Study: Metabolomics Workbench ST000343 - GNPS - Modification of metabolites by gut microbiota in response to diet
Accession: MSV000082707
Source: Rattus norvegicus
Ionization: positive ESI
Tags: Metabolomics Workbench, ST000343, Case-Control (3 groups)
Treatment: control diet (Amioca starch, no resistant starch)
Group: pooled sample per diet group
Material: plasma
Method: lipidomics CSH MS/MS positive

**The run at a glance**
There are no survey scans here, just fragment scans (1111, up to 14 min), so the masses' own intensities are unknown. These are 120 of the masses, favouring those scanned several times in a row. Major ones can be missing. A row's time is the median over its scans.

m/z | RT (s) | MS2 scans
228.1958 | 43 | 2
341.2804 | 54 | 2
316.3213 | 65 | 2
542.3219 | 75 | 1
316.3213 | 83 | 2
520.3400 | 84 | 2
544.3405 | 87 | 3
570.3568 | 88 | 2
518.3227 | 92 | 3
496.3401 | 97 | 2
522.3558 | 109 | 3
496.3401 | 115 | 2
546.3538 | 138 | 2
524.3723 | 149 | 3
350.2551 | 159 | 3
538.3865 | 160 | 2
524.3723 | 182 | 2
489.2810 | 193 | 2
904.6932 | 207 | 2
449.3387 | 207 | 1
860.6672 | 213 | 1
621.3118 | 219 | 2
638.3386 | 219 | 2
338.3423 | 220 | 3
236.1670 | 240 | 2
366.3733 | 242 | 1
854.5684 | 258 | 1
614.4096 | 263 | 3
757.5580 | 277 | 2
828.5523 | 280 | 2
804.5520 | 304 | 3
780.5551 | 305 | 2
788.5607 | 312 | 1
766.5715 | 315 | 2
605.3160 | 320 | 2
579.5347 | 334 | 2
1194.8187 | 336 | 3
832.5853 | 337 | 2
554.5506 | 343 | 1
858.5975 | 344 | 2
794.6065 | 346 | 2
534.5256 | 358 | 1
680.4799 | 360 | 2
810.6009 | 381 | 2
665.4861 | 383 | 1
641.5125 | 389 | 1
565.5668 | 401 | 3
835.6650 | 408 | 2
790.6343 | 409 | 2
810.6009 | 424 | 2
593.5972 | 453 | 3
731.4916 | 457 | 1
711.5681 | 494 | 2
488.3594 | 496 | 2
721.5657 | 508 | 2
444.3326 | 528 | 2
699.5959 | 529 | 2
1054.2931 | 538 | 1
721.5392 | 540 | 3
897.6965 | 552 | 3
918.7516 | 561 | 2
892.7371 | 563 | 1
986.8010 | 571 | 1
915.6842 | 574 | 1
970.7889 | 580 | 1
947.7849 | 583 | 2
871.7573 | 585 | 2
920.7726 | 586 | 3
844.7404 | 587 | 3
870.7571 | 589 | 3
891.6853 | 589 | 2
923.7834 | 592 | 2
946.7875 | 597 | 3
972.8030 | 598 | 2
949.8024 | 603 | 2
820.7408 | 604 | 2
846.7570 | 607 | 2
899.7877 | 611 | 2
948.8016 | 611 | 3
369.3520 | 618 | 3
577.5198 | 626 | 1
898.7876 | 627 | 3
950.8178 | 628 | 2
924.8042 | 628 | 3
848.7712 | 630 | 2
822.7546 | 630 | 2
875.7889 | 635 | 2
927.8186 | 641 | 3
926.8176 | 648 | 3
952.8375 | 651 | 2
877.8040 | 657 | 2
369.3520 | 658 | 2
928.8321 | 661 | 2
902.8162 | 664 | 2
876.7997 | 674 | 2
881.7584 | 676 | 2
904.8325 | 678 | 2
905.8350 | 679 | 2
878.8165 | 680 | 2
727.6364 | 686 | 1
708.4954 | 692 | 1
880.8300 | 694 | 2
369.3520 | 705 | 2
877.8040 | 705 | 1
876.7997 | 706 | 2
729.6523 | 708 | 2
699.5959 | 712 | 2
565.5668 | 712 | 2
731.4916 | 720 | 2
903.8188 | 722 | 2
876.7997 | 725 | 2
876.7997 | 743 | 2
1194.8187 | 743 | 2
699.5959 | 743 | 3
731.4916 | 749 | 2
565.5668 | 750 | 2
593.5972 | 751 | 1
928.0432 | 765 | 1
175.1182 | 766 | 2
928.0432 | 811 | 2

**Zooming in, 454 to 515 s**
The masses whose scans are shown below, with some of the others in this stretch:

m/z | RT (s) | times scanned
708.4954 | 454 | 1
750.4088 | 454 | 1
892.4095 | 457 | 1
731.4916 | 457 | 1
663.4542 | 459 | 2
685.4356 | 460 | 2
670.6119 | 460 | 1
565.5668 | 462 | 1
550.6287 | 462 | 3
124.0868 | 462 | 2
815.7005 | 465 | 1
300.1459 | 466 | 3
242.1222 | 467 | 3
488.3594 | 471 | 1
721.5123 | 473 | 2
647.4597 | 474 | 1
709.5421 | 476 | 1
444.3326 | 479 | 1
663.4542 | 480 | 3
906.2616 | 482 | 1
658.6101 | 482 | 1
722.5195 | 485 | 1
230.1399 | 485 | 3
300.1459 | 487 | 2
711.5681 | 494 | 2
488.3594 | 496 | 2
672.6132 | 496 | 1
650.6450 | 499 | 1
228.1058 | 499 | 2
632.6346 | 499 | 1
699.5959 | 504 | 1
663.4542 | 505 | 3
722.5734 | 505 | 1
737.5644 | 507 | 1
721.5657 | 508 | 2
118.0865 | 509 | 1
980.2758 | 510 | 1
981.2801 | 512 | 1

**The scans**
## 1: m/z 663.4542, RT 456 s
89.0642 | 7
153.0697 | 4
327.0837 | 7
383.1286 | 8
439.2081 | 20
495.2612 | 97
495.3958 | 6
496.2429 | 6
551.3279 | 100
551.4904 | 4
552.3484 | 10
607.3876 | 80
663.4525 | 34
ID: [M+H]+ of C42H63O4P; a weak lead is Tris(2,4-di-tert-butylphenyl)phosphate, CC(C)(C)c1ccc(OP(=O)(Oc2ccc(C(C)(C)C)cc2C(C)(C)C)Oc2ccc(C(C)(C)C)cc2C(C)(C)C)c(C(C)(C)C)c1 or something close to it. This scan alone may not settle the call.
Ranked candidates for C42H63O4P [M+H]+:
  Tris(2,4-di-tert-butylphenyl)phosphate, CC(C)(C)c1ccc(OP(=O)(Oc2ccc(C(C)(C)C)cc2C(C)(C)C)Oc2ccc(C(C)(C)C)cc2C(C)(C)C)c(C(C)(C)C)c1: 38%
  tris(2,3-ditert-butylphenyl) phosphate, CC(C)(C)c1cccc(OP(=O)(Oc2cccc(C(C)(C)C)c2C(C)(C)C)Oc2cccc(C(C)(C)C)c2C(C)(C)C)c1C(C)(C)C: 4%
  none of these: 58%
Annotated peaks:
  153.0697 = C12H9+
  551.3279 = C34H48O4P+
  607.3876 = C38H56O4P+ (C4H8 lost)
  663.4525 = precursor

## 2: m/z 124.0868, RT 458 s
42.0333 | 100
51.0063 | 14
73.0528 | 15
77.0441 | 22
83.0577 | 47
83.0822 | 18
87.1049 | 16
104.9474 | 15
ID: Best ion formula, uncertain: C6H10N3+. Some main peaks are unassigned, so the spectrum may be mixed.

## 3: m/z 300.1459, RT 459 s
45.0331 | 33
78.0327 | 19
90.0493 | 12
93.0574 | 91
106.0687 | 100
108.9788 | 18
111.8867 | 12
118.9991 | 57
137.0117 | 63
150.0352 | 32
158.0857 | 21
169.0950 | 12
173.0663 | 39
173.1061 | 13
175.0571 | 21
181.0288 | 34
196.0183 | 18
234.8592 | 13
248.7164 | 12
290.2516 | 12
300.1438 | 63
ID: Small ions: 173.1061 C11H13N2+, 45.0331 C2H5O+. Formula: undetermined. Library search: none.

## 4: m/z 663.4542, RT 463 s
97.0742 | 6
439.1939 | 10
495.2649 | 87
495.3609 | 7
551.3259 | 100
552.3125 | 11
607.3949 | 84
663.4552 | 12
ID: [M+H]+ of C42H63O4P, probably Tris(2,4-di-tert-butylphenyl)phosphate, CC(C)(C)c1ccc(OP(=O)(Oc2ccc(C(C)(C)C)cc2C(C)(C)C)Oc2ccc(C(C)(C)C)cc2C(C)(C)C)c(C(C)(C)C)c1. This scan alone may not settle the call.
Ranked candidates for C42H63O4P [M+H]+:
  Tris(2,4-di-tert-butylphenyl)phosphate, CC(C)(C)c1ccc(OP(=O)(Oc2ccc(C(C)(C)C)cc2C(C)(C)C)Oc2ccc(C(C)(C)C)cc2C(C)(C)C)c(C(C)(C)C)c1: 74%
  tris(3,5-ditert-butylphenyl) phosphate, CC(C)(C)c1cc(OP(=O)(Oc2cc(C(C)(C)C)cc(C(C)(C)C)c2)Oc2cc(C(C)(C)C)cc(C(C)(C)C)c2)cc(C(C)(C)C)c1: 4%
  none of these: 22%
Annotated peaks:
  495.2649 = C30H40O4P+
  495.3609 = C36H47O+
  551.3259 = C34H48O4P+
  663.4552 = precursor

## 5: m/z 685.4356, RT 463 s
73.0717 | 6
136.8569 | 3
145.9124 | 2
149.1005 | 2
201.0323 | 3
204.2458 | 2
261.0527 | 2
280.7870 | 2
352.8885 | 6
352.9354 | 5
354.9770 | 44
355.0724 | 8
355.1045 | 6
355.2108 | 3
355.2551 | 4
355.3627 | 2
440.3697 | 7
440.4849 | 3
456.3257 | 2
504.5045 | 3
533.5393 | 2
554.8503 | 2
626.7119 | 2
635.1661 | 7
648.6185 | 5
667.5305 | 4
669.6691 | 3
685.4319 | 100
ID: Composition C42H63NaO4P+; not identified further. Another ion of the same compound would help confirm this.

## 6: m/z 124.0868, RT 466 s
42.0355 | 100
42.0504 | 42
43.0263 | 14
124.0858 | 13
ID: Best ion formula, uncertain: C6H10N3+. Some main peaks are unassigned, so the spectrum may be mixed.

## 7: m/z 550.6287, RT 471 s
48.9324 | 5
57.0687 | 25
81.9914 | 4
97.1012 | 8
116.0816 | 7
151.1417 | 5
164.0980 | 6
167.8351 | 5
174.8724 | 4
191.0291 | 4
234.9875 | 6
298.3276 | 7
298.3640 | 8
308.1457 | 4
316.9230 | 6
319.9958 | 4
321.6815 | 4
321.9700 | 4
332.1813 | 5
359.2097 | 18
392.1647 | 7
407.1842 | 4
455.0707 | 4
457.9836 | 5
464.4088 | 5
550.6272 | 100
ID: Best ion formula, uncertain: C38H80N+.

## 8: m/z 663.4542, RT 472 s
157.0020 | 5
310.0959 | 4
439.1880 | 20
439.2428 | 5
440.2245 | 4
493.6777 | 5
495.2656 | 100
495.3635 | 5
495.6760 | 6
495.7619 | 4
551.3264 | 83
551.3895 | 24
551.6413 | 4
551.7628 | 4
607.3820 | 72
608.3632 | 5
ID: [M+H]+ of C42H63O4P, probably Tris(2,4-di-tert-butylphenyl)phosphate, CC(C)(C)c1ccc(OP(=O)(Oc2ccc(C(C)(C)C)cc2C(C)(C)C)Oc2ccc(C(C)(C)C)cc2C(C)(C)C)c(C(C)(C)C)c1. This scan alone may not settle the call.
Ranked candidates for C42H63O4P [M+H]+:
  Tris(2,4-di-tert-butylphenyl)phosphate, CC(C)(C)c1ccc(OP(=O)(Oc2ccc(C(C)(C)C)cc2C(C)(C)C)Oc2ccc(C(C)(C)C)cc2C(C)(C)C)c(C(C)(C)C)c1: 74%
  tris(3,5-ditert-butylphenyl) phosphate, CC(C)(C)c1cc(OP(=O)(Oc2cc(C(C)(C)C)cc(C(C)(C)C)c2)Oc2cc(C(C)(C)C)cc(C(C)(C)C)c2)cc(C(C)(C)C)c1: 4%
  none of these: 22%
Annotated peaks:
  495.2656 = C30H40O4P+
  551.3264 = C34H48O4P+

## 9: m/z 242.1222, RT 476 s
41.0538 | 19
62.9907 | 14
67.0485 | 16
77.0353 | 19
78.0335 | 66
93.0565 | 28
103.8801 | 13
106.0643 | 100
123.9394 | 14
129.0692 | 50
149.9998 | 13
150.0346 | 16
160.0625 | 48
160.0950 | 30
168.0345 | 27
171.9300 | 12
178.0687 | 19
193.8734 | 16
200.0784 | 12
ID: Small ions: 78.0335 C5H4N+. Formula: undetermined. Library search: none.

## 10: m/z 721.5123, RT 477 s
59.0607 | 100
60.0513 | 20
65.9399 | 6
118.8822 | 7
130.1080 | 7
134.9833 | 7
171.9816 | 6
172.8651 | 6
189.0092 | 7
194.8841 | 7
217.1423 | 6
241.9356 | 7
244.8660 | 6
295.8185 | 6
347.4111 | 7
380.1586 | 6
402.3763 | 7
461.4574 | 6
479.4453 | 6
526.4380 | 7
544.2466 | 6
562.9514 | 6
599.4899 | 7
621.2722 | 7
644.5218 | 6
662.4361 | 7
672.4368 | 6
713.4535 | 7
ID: Small ions: 59.0607 C2H7N2+. Formula: undetermined. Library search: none.

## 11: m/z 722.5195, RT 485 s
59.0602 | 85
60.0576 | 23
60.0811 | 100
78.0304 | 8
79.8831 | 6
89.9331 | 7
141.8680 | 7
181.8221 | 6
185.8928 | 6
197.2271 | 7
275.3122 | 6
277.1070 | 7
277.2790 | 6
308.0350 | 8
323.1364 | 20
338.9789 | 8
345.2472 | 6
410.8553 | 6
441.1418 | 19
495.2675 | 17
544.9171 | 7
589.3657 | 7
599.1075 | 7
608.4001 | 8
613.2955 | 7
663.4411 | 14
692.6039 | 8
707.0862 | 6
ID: Small ions: 60.0811 C3H10N+, 59.0602 C2H7N2+. Formula: undetermined. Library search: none.

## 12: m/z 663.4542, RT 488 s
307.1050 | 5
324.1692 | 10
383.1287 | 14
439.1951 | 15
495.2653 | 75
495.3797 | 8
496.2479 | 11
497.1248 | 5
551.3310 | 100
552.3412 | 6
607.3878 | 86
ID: Composition C42H64O4P+; not identified further. This scan alone may not settle the call.
Annotated peaks:
  495.2653 = C30H40O4P+
  607.3878 = C38H56O4P+ (C4H8 lost)

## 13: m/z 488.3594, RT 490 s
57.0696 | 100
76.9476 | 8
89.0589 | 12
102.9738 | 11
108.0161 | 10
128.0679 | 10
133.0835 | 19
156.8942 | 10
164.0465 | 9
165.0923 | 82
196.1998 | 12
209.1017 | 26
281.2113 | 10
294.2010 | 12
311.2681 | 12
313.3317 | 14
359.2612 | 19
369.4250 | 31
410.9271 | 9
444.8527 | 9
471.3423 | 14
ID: Best ion formula, uncertain: C26H50NO7+.

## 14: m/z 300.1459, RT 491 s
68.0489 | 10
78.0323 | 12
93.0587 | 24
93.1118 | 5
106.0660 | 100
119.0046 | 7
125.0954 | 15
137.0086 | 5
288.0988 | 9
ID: Small ions: 125.0954 C8H13O+, 68.0489 C4H6N+. Formula: undetermined. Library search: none.

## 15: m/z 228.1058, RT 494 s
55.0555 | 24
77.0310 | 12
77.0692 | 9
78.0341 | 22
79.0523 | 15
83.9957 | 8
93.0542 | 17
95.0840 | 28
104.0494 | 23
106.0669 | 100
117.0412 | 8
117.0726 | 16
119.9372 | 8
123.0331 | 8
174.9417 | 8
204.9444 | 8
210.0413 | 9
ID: Composition C11H18NO2S+; not identified further. This scan alone may not settle the call. Some main peaks are unassigned, so the spectrum may be mixed.

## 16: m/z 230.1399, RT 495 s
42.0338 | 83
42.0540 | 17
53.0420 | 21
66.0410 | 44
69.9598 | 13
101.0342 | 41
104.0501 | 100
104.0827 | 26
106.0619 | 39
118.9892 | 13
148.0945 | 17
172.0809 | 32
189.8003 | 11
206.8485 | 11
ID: Small ions: 42.0338 C2H4N+. Formula: undetermined. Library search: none.

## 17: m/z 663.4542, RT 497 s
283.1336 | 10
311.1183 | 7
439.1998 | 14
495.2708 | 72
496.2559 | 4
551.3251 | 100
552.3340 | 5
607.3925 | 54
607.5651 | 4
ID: Composition C42H64O4P+; not identified further. This scan alone may not settle the call.

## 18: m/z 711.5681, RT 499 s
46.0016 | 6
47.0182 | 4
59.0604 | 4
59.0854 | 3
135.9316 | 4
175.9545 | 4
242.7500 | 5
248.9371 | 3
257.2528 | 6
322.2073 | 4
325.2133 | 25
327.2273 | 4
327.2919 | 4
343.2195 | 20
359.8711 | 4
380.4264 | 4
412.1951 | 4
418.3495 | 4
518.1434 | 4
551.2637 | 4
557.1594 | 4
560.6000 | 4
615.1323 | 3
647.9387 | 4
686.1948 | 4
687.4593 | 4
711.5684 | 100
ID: Small ions: 59.0854 C4H11+, 59.0604 C2H7N2+. Formula: undetermined. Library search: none.

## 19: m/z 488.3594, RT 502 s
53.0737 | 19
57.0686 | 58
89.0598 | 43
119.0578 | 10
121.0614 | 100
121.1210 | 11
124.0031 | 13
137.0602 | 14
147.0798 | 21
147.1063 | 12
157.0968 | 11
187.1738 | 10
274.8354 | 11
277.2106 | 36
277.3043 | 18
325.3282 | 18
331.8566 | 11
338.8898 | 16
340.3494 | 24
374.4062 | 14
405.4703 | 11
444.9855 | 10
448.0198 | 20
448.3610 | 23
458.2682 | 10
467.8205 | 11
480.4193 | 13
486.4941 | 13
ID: Best ion formula, uncertain: C26H50NO7+. This scan alone may not settle the call. Some main peaks are unassigned, so the spectrum may be mixed.

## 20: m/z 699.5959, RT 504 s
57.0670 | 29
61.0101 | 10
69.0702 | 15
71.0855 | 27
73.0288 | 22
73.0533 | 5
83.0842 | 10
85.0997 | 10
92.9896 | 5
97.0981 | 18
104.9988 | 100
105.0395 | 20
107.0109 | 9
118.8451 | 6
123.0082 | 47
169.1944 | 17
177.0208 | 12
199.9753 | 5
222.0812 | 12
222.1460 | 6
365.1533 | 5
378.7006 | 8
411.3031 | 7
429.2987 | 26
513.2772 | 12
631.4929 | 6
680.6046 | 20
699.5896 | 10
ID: Small ions: 169.1944 C12H25+, 73.0288 C3H5O2+, 71.0855 C5H11+, 69.0702 C5H9+. Formula: undetermined. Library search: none.

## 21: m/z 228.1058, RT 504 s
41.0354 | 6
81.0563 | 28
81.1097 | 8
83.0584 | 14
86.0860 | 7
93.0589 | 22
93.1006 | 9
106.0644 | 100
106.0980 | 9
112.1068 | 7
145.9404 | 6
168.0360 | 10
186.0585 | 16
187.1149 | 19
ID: C11H18NO2S+; most likely C11H17NO2S as [M+H]+. No structure assigned. This scan alone may not settle the call.
Annotated peaks:
  106.0644 = C7H8N+
  186.0585 = C8H12NO2S+ (C3H6 lost)

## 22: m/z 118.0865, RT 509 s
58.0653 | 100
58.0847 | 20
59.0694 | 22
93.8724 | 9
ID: Composition C5H12NO2+; not identified further.
Annotated peaks:
  58.0653 = C3H8N+ (C2H4O2 lost)

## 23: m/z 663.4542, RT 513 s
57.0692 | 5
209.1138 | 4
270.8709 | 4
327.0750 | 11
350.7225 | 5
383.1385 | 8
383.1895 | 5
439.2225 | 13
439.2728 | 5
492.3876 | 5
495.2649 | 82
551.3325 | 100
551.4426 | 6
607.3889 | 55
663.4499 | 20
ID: Composition C42H64O4P+; not identified further. This scan alone may not settle the call.
Annotated peaks:
  57.0692 = C4H9+
  383.1385 = C22H24O4P+
  495.2649 = C30H40O4P+
  607.3889 = C38H56O4P+ (C4H8 lost)
  663.4499 = precursor

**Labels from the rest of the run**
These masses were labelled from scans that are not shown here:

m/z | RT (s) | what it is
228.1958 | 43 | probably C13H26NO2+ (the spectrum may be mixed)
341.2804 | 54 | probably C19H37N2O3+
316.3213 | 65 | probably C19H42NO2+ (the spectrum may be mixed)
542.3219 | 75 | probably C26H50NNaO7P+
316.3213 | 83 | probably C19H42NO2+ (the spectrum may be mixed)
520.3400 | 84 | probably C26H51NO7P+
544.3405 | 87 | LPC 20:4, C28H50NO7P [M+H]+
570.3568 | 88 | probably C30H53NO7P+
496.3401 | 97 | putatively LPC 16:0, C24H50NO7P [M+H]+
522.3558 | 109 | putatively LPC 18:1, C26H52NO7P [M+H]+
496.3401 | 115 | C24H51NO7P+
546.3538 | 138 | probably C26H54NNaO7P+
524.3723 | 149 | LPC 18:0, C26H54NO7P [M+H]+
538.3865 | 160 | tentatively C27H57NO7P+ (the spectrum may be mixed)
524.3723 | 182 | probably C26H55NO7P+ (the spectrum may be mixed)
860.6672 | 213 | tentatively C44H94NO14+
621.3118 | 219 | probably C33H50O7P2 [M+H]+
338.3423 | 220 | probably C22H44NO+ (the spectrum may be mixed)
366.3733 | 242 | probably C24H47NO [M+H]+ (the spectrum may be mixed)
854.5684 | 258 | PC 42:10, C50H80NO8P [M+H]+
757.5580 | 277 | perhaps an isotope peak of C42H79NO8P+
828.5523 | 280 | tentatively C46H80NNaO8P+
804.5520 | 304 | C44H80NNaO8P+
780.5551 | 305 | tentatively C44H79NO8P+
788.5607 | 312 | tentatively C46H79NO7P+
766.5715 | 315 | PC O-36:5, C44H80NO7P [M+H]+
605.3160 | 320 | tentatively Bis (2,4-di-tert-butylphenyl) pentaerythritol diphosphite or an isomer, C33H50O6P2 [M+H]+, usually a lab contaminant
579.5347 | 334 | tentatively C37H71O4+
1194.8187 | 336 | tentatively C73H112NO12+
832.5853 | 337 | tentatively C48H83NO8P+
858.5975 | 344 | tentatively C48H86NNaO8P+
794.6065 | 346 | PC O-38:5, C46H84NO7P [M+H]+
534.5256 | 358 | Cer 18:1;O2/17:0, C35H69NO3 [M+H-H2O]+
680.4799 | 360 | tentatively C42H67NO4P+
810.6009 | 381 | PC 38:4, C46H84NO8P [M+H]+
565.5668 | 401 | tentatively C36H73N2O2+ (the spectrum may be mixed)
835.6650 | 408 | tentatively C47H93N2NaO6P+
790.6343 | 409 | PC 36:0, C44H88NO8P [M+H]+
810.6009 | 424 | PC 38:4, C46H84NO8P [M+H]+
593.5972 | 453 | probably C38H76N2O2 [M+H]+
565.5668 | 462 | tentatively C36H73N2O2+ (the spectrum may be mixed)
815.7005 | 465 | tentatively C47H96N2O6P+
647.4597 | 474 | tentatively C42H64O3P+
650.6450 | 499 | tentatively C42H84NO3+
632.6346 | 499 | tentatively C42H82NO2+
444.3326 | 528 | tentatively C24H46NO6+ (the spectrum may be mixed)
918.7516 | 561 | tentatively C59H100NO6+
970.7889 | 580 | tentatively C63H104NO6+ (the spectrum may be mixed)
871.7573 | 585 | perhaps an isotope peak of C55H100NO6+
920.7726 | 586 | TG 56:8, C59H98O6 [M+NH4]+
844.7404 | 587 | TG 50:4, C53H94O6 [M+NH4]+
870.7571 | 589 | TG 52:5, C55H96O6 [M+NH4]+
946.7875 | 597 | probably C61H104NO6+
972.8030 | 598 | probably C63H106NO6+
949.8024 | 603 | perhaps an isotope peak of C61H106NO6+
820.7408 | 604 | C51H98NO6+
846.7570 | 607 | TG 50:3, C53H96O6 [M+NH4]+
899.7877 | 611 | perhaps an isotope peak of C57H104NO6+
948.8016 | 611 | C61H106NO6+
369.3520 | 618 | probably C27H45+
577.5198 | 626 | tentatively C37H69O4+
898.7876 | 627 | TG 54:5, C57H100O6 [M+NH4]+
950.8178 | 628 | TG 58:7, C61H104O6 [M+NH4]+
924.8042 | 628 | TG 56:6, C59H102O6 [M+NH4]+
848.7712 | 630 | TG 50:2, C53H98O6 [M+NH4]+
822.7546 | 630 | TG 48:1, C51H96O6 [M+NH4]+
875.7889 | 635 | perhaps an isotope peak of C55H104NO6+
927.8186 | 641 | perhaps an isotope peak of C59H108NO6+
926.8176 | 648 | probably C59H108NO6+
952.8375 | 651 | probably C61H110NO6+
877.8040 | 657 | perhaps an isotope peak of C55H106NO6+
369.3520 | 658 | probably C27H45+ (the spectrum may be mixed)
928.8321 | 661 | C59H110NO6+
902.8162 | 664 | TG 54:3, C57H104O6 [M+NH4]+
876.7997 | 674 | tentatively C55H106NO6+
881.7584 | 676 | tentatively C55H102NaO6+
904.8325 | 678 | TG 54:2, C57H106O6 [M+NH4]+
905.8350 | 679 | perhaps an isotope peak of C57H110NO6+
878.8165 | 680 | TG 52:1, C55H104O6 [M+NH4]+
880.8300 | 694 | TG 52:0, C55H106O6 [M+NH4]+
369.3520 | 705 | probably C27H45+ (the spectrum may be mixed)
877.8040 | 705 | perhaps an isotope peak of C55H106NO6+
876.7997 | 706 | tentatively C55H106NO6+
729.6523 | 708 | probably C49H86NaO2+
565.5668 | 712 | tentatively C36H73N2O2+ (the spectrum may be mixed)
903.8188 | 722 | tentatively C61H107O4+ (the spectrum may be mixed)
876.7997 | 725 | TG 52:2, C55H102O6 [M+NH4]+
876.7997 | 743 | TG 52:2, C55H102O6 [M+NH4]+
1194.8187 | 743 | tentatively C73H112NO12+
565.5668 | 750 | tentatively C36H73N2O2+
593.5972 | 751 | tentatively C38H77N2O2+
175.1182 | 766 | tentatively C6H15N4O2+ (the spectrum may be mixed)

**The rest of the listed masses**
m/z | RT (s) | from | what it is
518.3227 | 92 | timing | probably [M+Na]+ of the molecule that gives 496.3401 (putatively LPC 16:0)
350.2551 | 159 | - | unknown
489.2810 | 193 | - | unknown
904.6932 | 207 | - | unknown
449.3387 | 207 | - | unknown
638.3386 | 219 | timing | probably [M+NH4]+ of the molecule that gives 621.3118 (C33H50O7P2)
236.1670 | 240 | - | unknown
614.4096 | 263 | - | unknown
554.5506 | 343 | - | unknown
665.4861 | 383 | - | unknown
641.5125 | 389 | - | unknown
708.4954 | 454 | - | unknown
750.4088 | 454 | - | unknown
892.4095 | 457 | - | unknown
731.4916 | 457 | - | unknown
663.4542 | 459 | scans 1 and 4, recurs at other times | likely Tris(2,4-di-tert-butylphenyl)phosphate, C42H63O4P [M+H]+, usually a lab contaminant (perhaps background, or a peak's tail)
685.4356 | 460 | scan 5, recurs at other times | probably C42H63NaO4P+ (perhaps background, or a peak's tail)
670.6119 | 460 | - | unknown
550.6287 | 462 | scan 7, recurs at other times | tentatively C38H80N+ (perhaps background, or a peak's tail)
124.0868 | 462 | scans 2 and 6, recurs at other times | tentatively C6H10N3+ (the spectrum may be mixed) (perhaps background, or a peak's tail)
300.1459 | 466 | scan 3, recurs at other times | unknown (perhaps background, or a peak's tail)
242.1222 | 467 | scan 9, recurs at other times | unknown (perhaps background, or a peak's tail)
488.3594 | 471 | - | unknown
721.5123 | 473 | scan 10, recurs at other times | unknown (perhaps background, or a peak's tail)
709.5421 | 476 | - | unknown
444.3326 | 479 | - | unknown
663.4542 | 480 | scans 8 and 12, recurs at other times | likely Tris(2,4-di-tert-butylphenyl)phosphate, C42H63O4P [M+H]+, usually a lab contaminant (perhaps background, or a peak's tail)
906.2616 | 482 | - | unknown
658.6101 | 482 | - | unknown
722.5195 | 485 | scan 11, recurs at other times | unknown (perhaps background, or a peak's tail)
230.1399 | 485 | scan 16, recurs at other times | unknown (perhaps background, or a peak's tail)
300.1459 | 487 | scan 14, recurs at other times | unknown (perhaps background, or a peak's tail)
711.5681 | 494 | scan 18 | unknown
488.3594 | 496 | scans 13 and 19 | tentatively C26H50NO7+
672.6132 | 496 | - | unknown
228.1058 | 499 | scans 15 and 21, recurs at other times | probably C11H17NO2S [M+H]+ (perhaps background, or a peak's tail)
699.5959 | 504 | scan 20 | unknown
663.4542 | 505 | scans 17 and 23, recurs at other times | probably C42H64O4P+ (perhaps background, or a peak's tail)
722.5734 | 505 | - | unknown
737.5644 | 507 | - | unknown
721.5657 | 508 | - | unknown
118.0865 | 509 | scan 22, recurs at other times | C5H12NO2+ (perhaps background, or a peak's tail)
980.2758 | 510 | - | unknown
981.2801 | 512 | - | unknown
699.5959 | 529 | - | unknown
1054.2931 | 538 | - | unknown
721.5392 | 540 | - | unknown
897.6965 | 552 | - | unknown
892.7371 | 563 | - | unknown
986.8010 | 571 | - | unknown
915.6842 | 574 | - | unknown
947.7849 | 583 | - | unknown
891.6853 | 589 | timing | probably [M+K]+ of the molecule that gives 870.7571 (TG 52:5)
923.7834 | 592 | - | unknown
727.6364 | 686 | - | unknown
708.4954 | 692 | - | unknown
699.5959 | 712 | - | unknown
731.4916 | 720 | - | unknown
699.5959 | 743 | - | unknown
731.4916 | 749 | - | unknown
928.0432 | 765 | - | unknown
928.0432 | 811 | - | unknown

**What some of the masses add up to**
- At 97 s, 2 masses probably come from one molecule, putatively LPC 16:0 (C24H50NO7P): 496.3401 [M+H]+ and 518.3227 [M+Na]+.
- At 219 s, 2 masses probably come from one molecule, C33H50O7P2: 621.3118 [M+H]+ and 638.3386 [M+NH4]+.
- At 589 s, 2 masses probably come from one molecule, TG 52:5 (C55H96O6): 870.7571 [M+NH4]+ and 891.6853 [M+K]+.